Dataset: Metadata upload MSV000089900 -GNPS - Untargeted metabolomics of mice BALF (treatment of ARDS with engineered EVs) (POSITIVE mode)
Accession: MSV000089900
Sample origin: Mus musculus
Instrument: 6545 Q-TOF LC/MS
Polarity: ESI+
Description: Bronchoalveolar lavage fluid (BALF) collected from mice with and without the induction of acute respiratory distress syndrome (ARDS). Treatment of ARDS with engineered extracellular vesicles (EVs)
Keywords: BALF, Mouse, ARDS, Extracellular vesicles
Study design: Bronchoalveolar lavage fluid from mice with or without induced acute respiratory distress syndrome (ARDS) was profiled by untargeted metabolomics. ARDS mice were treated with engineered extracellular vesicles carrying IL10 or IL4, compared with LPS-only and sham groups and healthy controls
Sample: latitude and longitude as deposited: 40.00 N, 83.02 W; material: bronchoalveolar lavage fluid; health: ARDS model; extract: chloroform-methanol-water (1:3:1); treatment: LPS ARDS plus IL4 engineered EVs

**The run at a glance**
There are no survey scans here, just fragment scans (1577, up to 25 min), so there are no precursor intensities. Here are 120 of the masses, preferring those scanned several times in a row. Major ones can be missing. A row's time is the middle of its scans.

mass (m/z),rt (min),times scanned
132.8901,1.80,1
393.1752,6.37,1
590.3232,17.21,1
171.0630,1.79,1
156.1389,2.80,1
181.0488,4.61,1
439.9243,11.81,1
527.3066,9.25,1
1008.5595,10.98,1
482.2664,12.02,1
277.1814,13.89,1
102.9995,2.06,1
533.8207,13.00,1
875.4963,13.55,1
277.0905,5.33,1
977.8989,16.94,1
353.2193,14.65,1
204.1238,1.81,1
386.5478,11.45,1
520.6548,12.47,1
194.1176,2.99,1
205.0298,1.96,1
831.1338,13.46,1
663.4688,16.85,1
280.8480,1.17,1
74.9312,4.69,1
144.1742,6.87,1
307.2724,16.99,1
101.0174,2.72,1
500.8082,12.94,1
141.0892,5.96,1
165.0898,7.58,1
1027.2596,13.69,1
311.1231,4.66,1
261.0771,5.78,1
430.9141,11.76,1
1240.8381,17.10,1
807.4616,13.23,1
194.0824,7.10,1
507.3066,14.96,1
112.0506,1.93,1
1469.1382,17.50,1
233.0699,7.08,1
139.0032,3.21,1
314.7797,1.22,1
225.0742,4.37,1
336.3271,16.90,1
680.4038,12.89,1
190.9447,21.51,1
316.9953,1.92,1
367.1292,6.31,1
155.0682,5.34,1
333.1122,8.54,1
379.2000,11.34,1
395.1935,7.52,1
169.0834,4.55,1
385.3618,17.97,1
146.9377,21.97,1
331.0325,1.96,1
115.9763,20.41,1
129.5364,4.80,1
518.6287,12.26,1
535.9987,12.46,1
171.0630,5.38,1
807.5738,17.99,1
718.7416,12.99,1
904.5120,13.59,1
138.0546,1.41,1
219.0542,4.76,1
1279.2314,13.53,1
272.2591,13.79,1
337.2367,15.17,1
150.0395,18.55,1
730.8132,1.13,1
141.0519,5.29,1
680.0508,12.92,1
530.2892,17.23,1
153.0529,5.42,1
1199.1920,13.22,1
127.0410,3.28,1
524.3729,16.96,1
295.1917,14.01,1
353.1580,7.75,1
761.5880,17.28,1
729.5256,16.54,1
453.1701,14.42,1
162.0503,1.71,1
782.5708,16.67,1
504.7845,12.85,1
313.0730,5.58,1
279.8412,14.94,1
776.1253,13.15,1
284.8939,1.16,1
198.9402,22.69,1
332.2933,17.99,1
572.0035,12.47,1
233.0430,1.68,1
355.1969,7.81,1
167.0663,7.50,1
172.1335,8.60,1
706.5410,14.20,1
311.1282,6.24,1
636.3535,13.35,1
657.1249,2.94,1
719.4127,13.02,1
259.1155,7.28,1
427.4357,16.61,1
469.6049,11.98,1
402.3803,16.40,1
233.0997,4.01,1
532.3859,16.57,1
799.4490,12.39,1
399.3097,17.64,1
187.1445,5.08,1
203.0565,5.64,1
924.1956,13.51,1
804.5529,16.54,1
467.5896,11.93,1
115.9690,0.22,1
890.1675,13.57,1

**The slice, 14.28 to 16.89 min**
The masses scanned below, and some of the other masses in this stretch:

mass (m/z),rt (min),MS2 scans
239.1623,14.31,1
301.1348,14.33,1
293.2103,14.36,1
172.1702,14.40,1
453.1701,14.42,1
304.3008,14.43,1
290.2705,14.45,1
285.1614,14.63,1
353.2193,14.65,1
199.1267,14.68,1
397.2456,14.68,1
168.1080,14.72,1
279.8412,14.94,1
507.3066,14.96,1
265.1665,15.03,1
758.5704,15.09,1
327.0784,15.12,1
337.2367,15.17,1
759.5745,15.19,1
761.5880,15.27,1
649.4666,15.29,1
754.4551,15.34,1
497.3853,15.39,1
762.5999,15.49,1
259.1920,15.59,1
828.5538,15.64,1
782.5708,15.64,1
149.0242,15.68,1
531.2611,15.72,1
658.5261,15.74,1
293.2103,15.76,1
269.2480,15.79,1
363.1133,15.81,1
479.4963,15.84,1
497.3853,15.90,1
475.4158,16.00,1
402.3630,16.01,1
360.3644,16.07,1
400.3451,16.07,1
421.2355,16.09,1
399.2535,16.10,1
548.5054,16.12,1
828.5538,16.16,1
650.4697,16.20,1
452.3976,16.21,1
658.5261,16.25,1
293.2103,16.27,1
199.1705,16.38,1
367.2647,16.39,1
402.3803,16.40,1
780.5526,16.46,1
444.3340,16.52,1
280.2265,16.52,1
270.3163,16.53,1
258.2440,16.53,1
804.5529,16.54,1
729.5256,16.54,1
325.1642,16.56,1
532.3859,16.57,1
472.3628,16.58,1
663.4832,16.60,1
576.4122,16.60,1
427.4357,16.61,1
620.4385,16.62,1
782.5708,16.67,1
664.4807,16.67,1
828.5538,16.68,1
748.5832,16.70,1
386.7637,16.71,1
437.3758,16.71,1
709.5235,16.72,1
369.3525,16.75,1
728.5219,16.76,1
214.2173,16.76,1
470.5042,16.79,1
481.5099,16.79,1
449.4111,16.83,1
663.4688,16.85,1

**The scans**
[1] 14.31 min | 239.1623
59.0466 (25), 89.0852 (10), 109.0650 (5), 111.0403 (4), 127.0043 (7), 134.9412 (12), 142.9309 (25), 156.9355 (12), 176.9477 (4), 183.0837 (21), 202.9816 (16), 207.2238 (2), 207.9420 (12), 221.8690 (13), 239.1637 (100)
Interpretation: Best ion formula, uncertain: C12H24NaO3+. Another ion of the same compound would help confirm this. Much of the strong signal is not assigned to this ion.

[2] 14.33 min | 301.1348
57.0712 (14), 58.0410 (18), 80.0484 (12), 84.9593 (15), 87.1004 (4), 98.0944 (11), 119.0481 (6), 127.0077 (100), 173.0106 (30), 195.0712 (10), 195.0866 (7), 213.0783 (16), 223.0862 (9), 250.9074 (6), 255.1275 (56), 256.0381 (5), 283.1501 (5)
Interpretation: Precursor loses CH2O2 to 255.1275.

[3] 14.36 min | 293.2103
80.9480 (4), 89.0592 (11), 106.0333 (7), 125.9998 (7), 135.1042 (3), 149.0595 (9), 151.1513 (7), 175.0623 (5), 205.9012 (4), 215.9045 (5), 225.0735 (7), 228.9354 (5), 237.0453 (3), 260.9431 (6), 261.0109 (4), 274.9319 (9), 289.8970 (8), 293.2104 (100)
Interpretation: Best ion formula, uncertain: C16H30NaO3+. Another ion of the same compound would help confirm this.

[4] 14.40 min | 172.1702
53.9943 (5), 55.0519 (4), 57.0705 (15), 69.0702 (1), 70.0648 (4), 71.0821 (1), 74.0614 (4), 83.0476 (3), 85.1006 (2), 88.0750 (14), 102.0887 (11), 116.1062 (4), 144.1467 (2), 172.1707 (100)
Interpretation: [M+H]+ of C10H21NO, probably Decanamide, CCCCCCCCCC(N)=O. (p = 0.71). Likely class: Fatty Acyls.
Peak formulas, by exact mass:
  172.1707 C10H22NO+ (precursor)
  116.1062 C6H14NO+ loss of C4H8
  88.0750 C4H10NO+ loss of C6H12
  85.1006 C6H13+ loss of C4H9NO
  83.0476 C5H7O+
  74.0614 C3H8NO+ loss of C7H14
  70.0648 C4H8N+
  69.0702 C5H9+
  57.0705 C4H9+
Possible structures for C10H21NO [M+H]+ (probability):
  Decanamide, CCCCCCCCCC(N)=O: 0.71
  not listed: 0.29

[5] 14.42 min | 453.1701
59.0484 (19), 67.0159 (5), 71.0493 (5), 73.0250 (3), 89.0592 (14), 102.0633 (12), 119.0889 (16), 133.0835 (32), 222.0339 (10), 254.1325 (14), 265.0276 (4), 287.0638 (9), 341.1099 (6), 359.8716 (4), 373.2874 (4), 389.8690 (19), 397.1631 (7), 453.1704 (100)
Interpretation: No annotation.

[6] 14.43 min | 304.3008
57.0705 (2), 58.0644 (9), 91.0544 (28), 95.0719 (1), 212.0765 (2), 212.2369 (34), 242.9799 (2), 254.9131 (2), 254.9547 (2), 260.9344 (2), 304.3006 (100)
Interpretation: Benzododecinium, CCCCCCCCCCCC[N+](C)(C)Cc1ccccc1 or a close isomer (C21H38N, [M]+). (p = 0.94). Likely class: Benzene and substituted derivatives.
Peak formulas, by exact mass:
  304.3006 C21H38N+ (precursor)
  212.2369 C14H30N+ loss of C7H8
  91.0544 C7H7+
  58.0644 C3H8N+
  57.0705 C4H9+

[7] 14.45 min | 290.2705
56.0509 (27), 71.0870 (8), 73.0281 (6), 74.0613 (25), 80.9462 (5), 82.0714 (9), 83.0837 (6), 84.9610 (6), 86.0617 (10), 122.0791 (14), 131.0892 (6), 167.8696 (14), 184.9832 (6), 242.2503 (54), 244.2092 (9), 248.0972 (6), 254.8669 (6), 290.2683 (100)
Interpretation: Best ion formula, uncertain: C16H36NO3+. (p = 0.68).
Peak formulas, by exact mass:
  290.2683 C16H36NO3+ (precursor)
  242.2503 C15H32NO+ loss of CH4O2
  86.0617 C4H8NO+
  83.0837 C6H11+
  74.0613 C3H8NO+
  73.0281 C3H5O2+
  71.0870 C5H11+
  56.0509 C3H6N+
Possible structures (probability):
  hydroxyhexadecanoate, CCCCCCCCCCCCCCC(O)C(=O)O as [M+NH4]+: 0.07
  N,N-bis(2-hydroxyethyl)dodecan-1-amine oxide, CCCCCCCCCCCC[N+]([O-])(CCO)CCO as [M+H]+: 0.03
  not listed: 0.90

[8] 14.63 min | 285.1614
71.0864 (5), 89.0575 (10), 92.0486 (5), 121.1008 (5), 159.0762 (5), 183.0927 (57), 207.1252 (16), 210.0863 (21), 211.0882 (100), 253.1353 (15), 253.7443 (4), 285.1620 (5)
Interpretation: C17H21N2O2+; most likely C17H20N2O2 as [M+H]+. No structure assigned. (p = 0.92).
Peak formulas, by exact mass:
  285.1620 C17H21N2O2+ (precursor)
  253.1353 C16H17N2O+ loss of CH4O
  211.0882 C13H11N2O+ loss of C4H10O
  183.0927 C12H11N2+
  121.1008 C9H13+
  92.0486 C6H6N+
  71.0864 C5H11+

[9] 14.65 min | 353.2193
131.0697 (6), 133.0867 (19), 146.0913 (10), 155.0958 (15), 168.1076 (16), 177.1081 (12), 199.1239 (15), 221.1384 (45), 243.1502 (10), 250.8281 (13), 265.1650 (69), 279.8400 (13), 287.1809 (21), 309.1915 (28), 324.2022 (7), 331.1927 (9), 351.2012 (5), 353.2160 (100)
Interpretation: Ranked ion formulas (unconfirmed): C17H29N4O4+ 0.09.

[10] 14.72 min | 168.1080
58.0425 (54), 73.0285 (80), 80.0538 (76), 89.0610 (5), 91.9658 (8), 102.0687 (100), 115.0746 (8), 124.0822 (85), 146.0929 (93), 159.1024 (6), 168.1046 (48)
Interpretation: No confident match or formula.

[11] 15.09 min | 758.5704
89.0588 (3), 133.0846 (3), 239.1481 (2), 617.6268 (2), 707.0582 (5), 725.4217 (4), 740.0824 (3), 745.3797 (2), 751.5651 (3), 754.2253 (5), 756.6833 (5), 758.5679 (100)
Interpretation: Best ion formula, uncertain: C42H81NO8P+. This scan alone may not settle the call.

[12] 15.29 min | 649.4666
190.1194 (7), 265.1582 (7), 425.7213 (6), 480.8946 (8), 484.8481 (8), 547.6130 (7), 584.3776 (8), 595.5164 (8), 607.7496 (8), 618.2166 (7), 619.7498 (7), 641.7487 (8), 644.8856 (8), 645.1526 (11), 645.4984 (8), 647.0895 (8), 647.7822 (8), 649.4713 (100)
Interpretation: Best ion formula, uncertain: C36H66NaO8+. Another ion of the same compound would help confirm this.

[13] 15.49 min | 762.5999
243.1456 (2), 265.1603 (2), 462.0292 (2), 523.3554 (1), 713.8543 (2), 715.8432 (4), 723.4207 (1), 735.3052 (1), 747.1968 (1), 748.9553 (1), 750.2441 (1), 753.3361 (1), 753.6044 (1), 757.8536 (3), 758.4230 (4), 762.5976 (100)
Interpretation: Best ion formula, uncertain: C42H85NO8P+. This scan alone may not settle the call.

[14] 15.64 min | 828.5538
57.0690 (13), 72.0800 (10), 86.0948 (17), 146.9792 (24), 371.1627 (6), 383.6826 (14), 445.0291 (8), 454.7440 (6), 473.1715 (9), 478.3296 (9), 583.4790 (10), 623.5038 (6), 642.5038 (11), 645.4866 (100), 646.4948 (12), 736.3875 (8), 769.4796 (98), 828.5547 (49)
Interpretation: C46H80NNaO8P+; most likely C46H80NO8P as [M+Na]+. No structure assigned. (p = 0.82). Likely class: Glycerophospholipids.
Peak formulas, by exact mass:
  828.5547 C46H80NNaO8P+ (precursor)
  769.4796 C43H71NaO8P+ loss of C3H9N
  473.1715 C23H31NaO7P+
  86.0948 C5H12N+
  72.0800 C4H10N+
  57.0690 C4H9+

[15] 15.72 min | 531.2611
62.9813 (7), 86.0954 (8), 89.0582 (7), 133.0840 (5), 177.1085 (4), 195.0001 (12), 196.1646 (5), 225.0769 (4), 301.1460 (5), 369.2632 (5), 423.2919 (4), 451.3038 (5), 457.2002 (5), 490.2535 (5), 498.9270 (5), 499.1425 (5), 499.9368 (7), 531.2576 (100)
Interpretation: Precursor loses SO3 to 451.3038.

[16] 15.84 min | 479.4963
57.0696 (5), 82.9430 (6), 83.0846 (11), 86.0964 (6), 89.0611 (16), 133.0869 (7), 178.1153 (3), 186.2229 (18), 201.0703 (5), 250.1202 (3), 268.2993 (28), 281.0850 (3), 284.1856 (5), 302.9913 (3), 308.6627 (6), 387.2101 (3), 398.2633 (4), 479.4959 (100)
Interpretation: Unknown.

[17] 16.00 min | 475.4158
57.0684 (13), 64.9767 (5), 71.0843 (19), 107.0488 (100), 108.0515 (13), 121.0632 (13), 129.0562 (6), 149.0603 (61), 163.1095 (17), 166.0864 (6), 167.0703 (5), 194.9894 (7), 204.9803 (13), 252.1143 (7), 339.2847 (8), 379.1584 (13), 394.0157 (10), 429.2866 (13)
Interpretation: [M+H]+ of C31H54O3; a weak lead is octadecyl 3-(3-tert-butyl-4-hydroxyphenyl)propanoate, CCCCCCCCCCCCCCCCCCOC(=O)CCc1ccc(O)c(C(C)(C)C)c1 or something close to it. (p = 0.52). Likely class: Fatty Acyls.
Peak formulas, by exact mass:
  167.0703 C9H11O3+
  149.0603 C9H9O2+
  129.0562 C6H9O3+
  121.0632 C8H9O+
  107.0488 C7H7O+
  71.0843 C5H11+
  57.0684 C4H9+
Possible structures for C31H54O3 [M+H]+ (probability):
  octadecyl 3-(3-tert-butyl-4-hydroxyphenyl)propanoate, CCCCCCCCCCCCCCCCCCOC(=O)CCc1ccc(O)c(C(C)(C)C)c1: 0.39
  tetradecyl 3-(3,5-ditert-butyl-4-hydroxyphenyl)propanoate, CCCCCCCCCCCCCCOC(=O)CCc1cc(C(C)(C)C)c(O)c(C(C)(C)C)c1: 0.04
  not listed: 0.57

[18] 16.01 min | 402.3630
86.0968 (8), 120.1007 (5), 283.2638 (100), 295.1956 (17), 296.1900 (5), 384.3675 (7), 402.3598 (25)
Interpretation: Ranked ion formulas (unconfirmed): C23H48NO4+ 0.14.

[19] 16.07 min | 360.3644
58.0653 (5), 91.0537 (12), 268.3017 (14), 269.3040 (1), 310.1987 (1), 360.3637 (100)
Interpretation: Cetalkonium, CCCCCCCCCCCCCCCC[N+](C)(C)Cc1ccccc1 or a close isomer (C25H46N, [M]+). (p = 0.96). Likely class: Benzene and substituted derivatives.
Peak formulas, by exact mass:
  360.3637 C25H46N+ (precursor)
  268.3017 C18H38N+ loss of C7H8
  91.0537 C7H7+
  58.0653 C3H8N+

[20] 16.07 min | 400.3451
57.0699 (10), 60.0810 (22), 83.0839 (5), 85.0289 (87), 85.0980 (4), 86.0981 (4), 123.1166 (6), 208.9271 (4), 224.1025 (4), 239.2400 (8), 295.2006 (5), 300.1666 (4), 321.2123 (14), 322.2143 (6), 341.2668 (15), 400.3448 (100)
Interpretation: Lipid: CAR 16:0 (C23H45NO4, [M+H]+).
Peak formulas, by exact mass:
  400.3448 C23H46NO4+ (precursor)
  341.2668 C20H37O4+ loss of C3H9N
  123.1166 C9H15+
  86.0981 C5H12N+
  85.0289 C4H5O2+
  83.0839 C6H11+
  60.0810 C3H10N+
  57.0699 C4H9+

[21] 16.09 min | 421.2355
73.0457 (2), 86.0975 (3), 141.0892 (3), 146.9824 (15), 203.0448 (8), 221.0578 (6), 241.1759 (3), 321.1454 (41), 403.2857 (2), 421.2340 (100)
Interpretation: Formula C18H39O7P, ion [M+Na]+. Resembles Tri(butoxyethyl)phosphate (CCCCOCCOP(=O)(OCCOCCCC)OCCOCCCC) but not peak for peak; possibly an isomer. (Organic acids and derivatives > Organic phosphoric acids and derivatives).
Peak formulas, by exact mass:
  421.2340 C18H39NaO7P+ (precursor)
  321.1454 C12H27NaO6P+
  241.1759 C12H26NaO3+

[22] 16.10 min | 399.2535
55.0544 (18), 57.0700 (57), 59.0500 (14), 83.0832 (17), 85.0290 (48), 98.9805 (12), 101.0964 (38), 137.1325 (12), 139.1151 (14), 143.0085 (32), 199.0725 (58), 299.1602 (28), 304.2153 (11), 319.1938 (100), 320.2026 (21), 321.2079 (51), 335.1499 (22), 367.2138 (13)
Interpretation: Appears at about the same time as scan 21, and together they fit one molecule, C18H39O7P, as [M+Na]+ there and [M+H]+ here. [M+H]+ of C18H39O7P, probably Tri(butoxyethyl)phosphate, CCCCOCCOP(=O)(OCCOCCCC)OCCOCCCC. (p = 0.77).
Peak formulas, by exact mass:
  299.1602 C12H28O6P+
  199.0725 C6H16O5P+
  143.0085 C2H8O5P+
  137.1325 C10H17+
  101.0964 C6H13O+
  85.0290 C4H5O2+
  59.0500 C3H7O+
  57.0700 C4H9+
  55.0544 C4H7+
Possible structures for C18H39O7P [M+H]+ (probability):
  Tri(butoxyethyl)phosphate, CCCCOCCOP(=O)(OCCOCCCC)OCCOCCCC: 0.77
  not listed: 0.23

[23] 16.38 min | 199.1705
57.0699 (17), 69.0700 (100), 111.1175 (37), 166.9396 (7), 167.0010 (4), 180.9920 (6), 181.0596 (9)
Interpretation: Ion formula C12H23O2+; adduct and structure open. (p = 1.00).
Peak formulas, by exact mass:
  111.1175 C8H15+ loss of C4H8O2
  69.0700 C5H9+
  57.0699 C4H9+
Possible structures for C12H24O3 [M+H-H2O]+ (probability):
  CC(C)C(=O)OCC(C)(C)C(O)C(C)C: 0.16
  not listed: 0.84

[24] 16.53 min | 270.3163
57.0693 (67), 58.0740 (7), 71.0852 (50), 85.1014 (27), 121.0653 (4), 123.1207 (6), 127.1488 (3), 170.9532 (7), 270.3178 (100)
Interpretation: Ion formula C18H40N+; adduct and structure open. (p = 1.00). Likely class: Organonitrogen compounds.
Peak formulas, by exact mass:
  270.3178 C18H40N+ (precursor)
  127.1488 C9H19+
  85.1014 C6H13+
  71.0852 C5H11+
  57.0693 C4H9+

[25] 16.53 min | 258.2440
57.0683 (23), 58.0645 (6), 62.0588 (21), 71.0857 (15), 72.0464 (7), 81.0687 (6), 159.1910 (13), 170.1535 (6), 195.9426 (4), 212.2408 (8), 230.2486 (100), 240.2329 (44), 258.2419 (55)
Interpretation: C15H32NO2+; most likely C15H31NO2 as [M+H]+. No structure assigned. (p = 0.91). Likely class: Carboxylic acids and derivatives.
Peak formulas, by exact mass:
  258.2419 C15H32NO2+ (precursor)
  240.2329 C15H30NO+ loss of H2O
  230.2486 C14H32NO+ loss of CO
  170.1535 C10H20NO+ loss of C5H12O
  81.0687 C6H9+
  71.0857 C5H11+
  62.0588 C2H8NO+
  58.0645 C3H8N+
  57.0683 C4H9+
Possible structures for C15H31NO2 [M+H]+ (probability):
  CCCCCCCCCCCCN(C=O)CCO (in silico): 0.20
  not listed: 0.80

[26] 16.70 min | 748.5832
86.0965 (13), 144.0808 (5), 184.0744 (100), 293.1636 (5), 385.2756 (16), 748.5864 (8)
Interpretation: Tentatively the lipid PC 33:0 (C41H82NO8P, [M+H]+). (p = 0.68).
Peak formulas, by exact mass:
  748.5864 C41H83NO8P+ (precursor)
  144.0808 C10H10N+
  86.0965 C5H12N+

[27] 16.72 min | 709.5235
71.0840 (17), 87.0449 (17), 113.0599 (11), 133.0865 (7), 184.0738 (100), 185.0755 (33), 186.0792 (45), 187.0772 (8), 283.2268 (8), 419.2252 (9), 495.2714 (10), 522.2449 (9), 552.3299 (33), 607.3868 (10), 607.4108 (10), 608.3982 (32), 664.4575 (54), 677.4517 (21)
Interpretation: No annotation.

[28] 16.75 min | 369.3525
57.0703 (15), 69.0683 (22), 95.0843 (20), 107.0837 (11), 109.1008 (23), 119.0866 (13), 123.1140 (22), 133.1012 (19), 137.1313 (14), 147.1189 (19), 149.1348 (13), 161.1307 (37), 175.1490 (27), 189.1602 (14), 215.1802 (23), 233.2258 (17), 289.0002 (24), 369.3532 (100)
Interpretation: Ion formula C27H45+; adduct and structure open. (p = 0.93). Likely class: Steroids and steroid derivatives.
Peak formulas, by exact mass:
  369.3532 C27H45+ (precursor)
  233.2258 C17H29+
  215.1802 C16H23+
  175.1490 C13H19+
  161.1307 C12H17+
  137.1313 C10H17+
  133.1012 C10H13+
  119.0866 C9H11+
  109.1008 C8H13+
  107.0837 C8H11+
  95.0843 C7H11+
  69.0683 C5H9+
  57.0703 C4H9+
Possible structures for C27H46O [M+H-H2O]+ (probability):
  Cholesterol, CC(C)CCCC(C)C1CCC2C3CC=C4CC(O)CCC4(C)C3CCC12C: 0.07
  CC(C)CCCC(C)C1CCC2C3C(O)CC4=CCCCC4(C)C3CCC12C: 0.04
  5alpha-cholest-7-en-3beta-ol, CC(C)CCCC(C)C1CCC2C3=CCC4CC(O)CCC4(C)C3CCC21C: 0.03
  not listed: 0.86

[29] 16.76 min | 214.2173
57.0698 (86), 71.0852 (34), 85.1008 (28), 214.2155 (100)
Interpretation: Ion formula C13H28NO+; adduct and structure open. (p = 1.00).
Peak formulas, by exact mass:
  214.2155 C13H28NO+ (precursor)
  85.1008 C6H13+
  71.0852 C5H11+
  57.0698 C4H9+

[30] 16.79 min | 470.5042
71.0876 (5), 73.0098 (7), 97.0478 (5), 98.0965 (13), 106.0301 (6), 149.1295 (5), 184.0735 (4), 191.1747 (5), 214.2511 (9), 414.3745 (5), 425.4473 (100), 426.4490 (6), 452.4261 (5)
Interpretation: Precursor loses C2H7N to 425.4473.

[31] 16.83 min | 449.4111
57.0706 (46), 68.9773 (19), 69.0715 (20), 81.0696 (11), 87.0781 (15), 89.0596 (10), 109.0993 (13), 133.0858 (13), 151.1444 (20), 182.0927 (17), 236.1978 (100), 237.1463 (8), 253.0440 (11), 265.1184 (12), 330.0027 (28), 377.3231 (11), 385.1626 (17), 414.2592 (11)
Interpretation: Unknown.

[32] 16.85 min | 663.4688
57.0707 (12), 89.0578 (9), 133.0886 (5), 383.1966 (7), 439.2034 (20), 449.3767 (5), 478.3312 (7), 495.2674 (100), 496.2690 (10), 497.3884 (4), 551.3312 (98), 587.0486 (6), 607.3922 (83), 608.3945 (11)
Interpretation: Unknown.

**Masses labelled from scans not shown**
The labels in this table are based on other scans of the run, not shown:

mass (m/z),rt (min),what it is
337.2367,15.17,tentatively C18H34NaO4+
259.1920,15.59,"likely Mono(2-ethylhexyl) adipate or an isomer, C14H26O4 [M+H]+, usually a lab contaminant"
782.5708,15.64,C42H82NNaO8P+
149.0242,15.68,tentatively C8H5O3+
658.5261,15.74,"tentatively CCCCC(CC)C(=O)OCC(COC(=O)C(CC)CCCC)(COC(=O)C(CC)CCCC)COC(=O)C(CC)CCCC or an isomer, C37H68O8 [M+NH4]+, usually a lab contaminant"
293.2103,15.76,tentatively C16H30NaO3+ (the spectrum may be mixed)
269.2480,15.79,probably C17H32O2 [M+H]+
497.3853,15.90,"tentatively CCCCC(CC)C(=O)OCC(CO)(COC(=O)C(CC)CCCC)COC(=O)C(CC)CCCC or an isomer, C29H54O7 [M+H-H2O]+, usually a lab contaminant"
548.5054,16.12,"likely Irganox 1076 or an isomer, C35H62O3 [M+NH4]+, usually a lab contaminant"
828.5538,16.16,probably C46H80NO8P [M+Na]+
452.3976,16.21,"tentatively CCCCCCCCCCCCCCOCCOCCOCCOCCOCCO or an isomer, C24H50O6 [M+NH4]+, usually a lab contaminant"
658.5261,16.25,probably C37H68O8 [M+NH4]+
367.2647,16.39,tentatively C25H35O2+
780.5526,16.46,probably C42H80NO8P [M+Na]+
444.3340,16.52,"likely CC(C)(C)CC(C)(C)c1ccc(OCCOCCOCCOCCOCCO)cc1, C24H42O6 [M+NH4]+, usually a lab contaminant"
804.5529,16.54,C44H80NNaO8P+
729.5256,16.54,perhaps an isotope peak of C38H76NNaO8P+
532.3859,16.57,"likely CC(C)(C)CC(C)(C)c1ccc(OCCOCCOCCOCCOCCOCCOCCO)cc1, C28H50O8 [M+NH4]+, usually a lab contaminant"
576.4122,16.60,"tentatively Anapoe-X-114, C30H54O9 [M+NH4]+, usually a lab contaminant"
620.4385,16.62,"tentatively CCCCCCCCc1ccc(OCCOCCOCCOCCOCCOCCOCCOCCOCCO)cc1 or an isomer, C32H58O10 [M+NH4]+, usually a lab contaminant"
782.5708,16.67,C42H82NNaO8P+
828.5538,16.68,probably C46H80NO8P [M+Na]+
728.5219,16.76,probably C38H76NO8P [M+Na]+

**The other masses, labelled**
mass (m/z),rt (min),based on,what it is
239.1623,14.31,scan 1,tentatively C12H24NaO3+ (the spectrum may be mixed)
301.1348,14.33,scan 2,not assigned
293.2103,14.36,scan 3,tentatively C16H30NaO3+
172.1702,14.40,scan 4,"likely Decanamide, C10H21NO [M+H]+"
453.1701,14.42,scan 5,not assigned
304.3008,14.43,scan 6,"Benzododecinium or an isomer, C21H38N [M]+, usually a lab contaminant"
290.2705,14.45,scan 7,tentatively C16H36NO3+
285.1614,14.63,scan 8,probably C17H20N2O2 [M+H]+
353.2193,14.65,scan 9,not assigned
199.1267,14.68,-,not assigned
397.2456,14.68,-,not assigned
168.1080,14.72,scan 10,not assigned
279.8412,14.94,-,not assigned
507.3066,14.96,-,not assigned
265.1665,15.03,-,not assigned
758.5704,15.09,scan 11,tentatively C42H81NO8P+
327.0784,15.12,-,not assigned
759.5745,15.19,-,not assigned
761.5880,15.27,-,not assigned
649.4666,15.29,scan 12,tentatively C36H66NaO8+
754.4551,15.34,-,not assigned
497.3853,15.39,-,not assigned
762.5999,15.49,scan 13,tentatively C42H85NO8P+
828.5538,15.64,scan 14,probably C46H80NO8P [M+Na]+
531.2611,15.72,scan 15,not assigned
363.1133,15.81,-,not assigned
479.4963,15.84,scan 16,not assigned
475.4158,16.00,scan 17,"tentatively octadecyl 3-(3-tert-butyl-4-hydroxyphenyl)propanoate or an isomer, C31H54O3 [M+H]+, usually a lab contaminant"
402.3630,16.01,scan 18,not assigned
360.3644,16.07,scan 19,"Cetalkonium or an isomer, C25H46N [M]+, usually a lab contaminant"
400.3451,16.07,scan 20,"CAR 16:0, C23H45NO4 [M+H]+"
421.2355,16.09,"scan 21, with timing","probably [M+Na]+ of the molecule that gives 399.2535 (likely Tri(butoxyethyl)phosphate), usually a lab contaminant"
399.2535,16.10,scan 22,"likely Tri(butoxyethyl)phosphate, C18H39O7P [M+H]+, usually a lab contaminant"
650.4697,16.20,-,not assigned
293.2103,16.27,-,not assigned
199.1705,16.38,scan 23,C12H23O2+
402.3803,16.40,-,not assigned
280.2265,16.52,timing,probably [M+Na]+ of the molecule that gives 258.2440 (C15H31NO2)
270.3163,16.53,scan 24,C18H40N+
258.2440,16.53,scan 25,probably C15H31NO2 [M+H]+
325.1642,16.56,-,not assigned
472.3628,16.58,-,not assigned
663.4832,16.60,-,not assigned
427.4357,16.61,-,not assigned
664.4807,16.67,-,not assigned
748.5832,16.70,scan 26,"tentatively PC 33:0, C41H82NO8P [M+H]+"
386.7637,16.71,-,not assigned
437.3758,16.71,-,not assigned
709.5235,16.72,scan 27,not assigned
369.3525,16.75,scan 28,C27H45+
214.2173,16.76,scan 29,C13H28NO+
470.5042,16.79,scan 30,not assigned
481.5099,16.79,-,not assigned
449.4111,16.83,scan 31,not assigned
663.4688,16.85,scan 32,not assigned

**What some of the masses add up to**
- At 16.10 min, 2 masses probably come from one molecule, likely Tri(butoxyethyl)phosphate (C18H39O7P), usually a lab contaminant: 399.2535 [M+H]+ and 421.2355 [M+Na]+.
- At 16.53 min, 2 masses probably come from one molecule, C15H31NO2: 258.2440 [M+H]+ and 280.2265 [M+Na]+.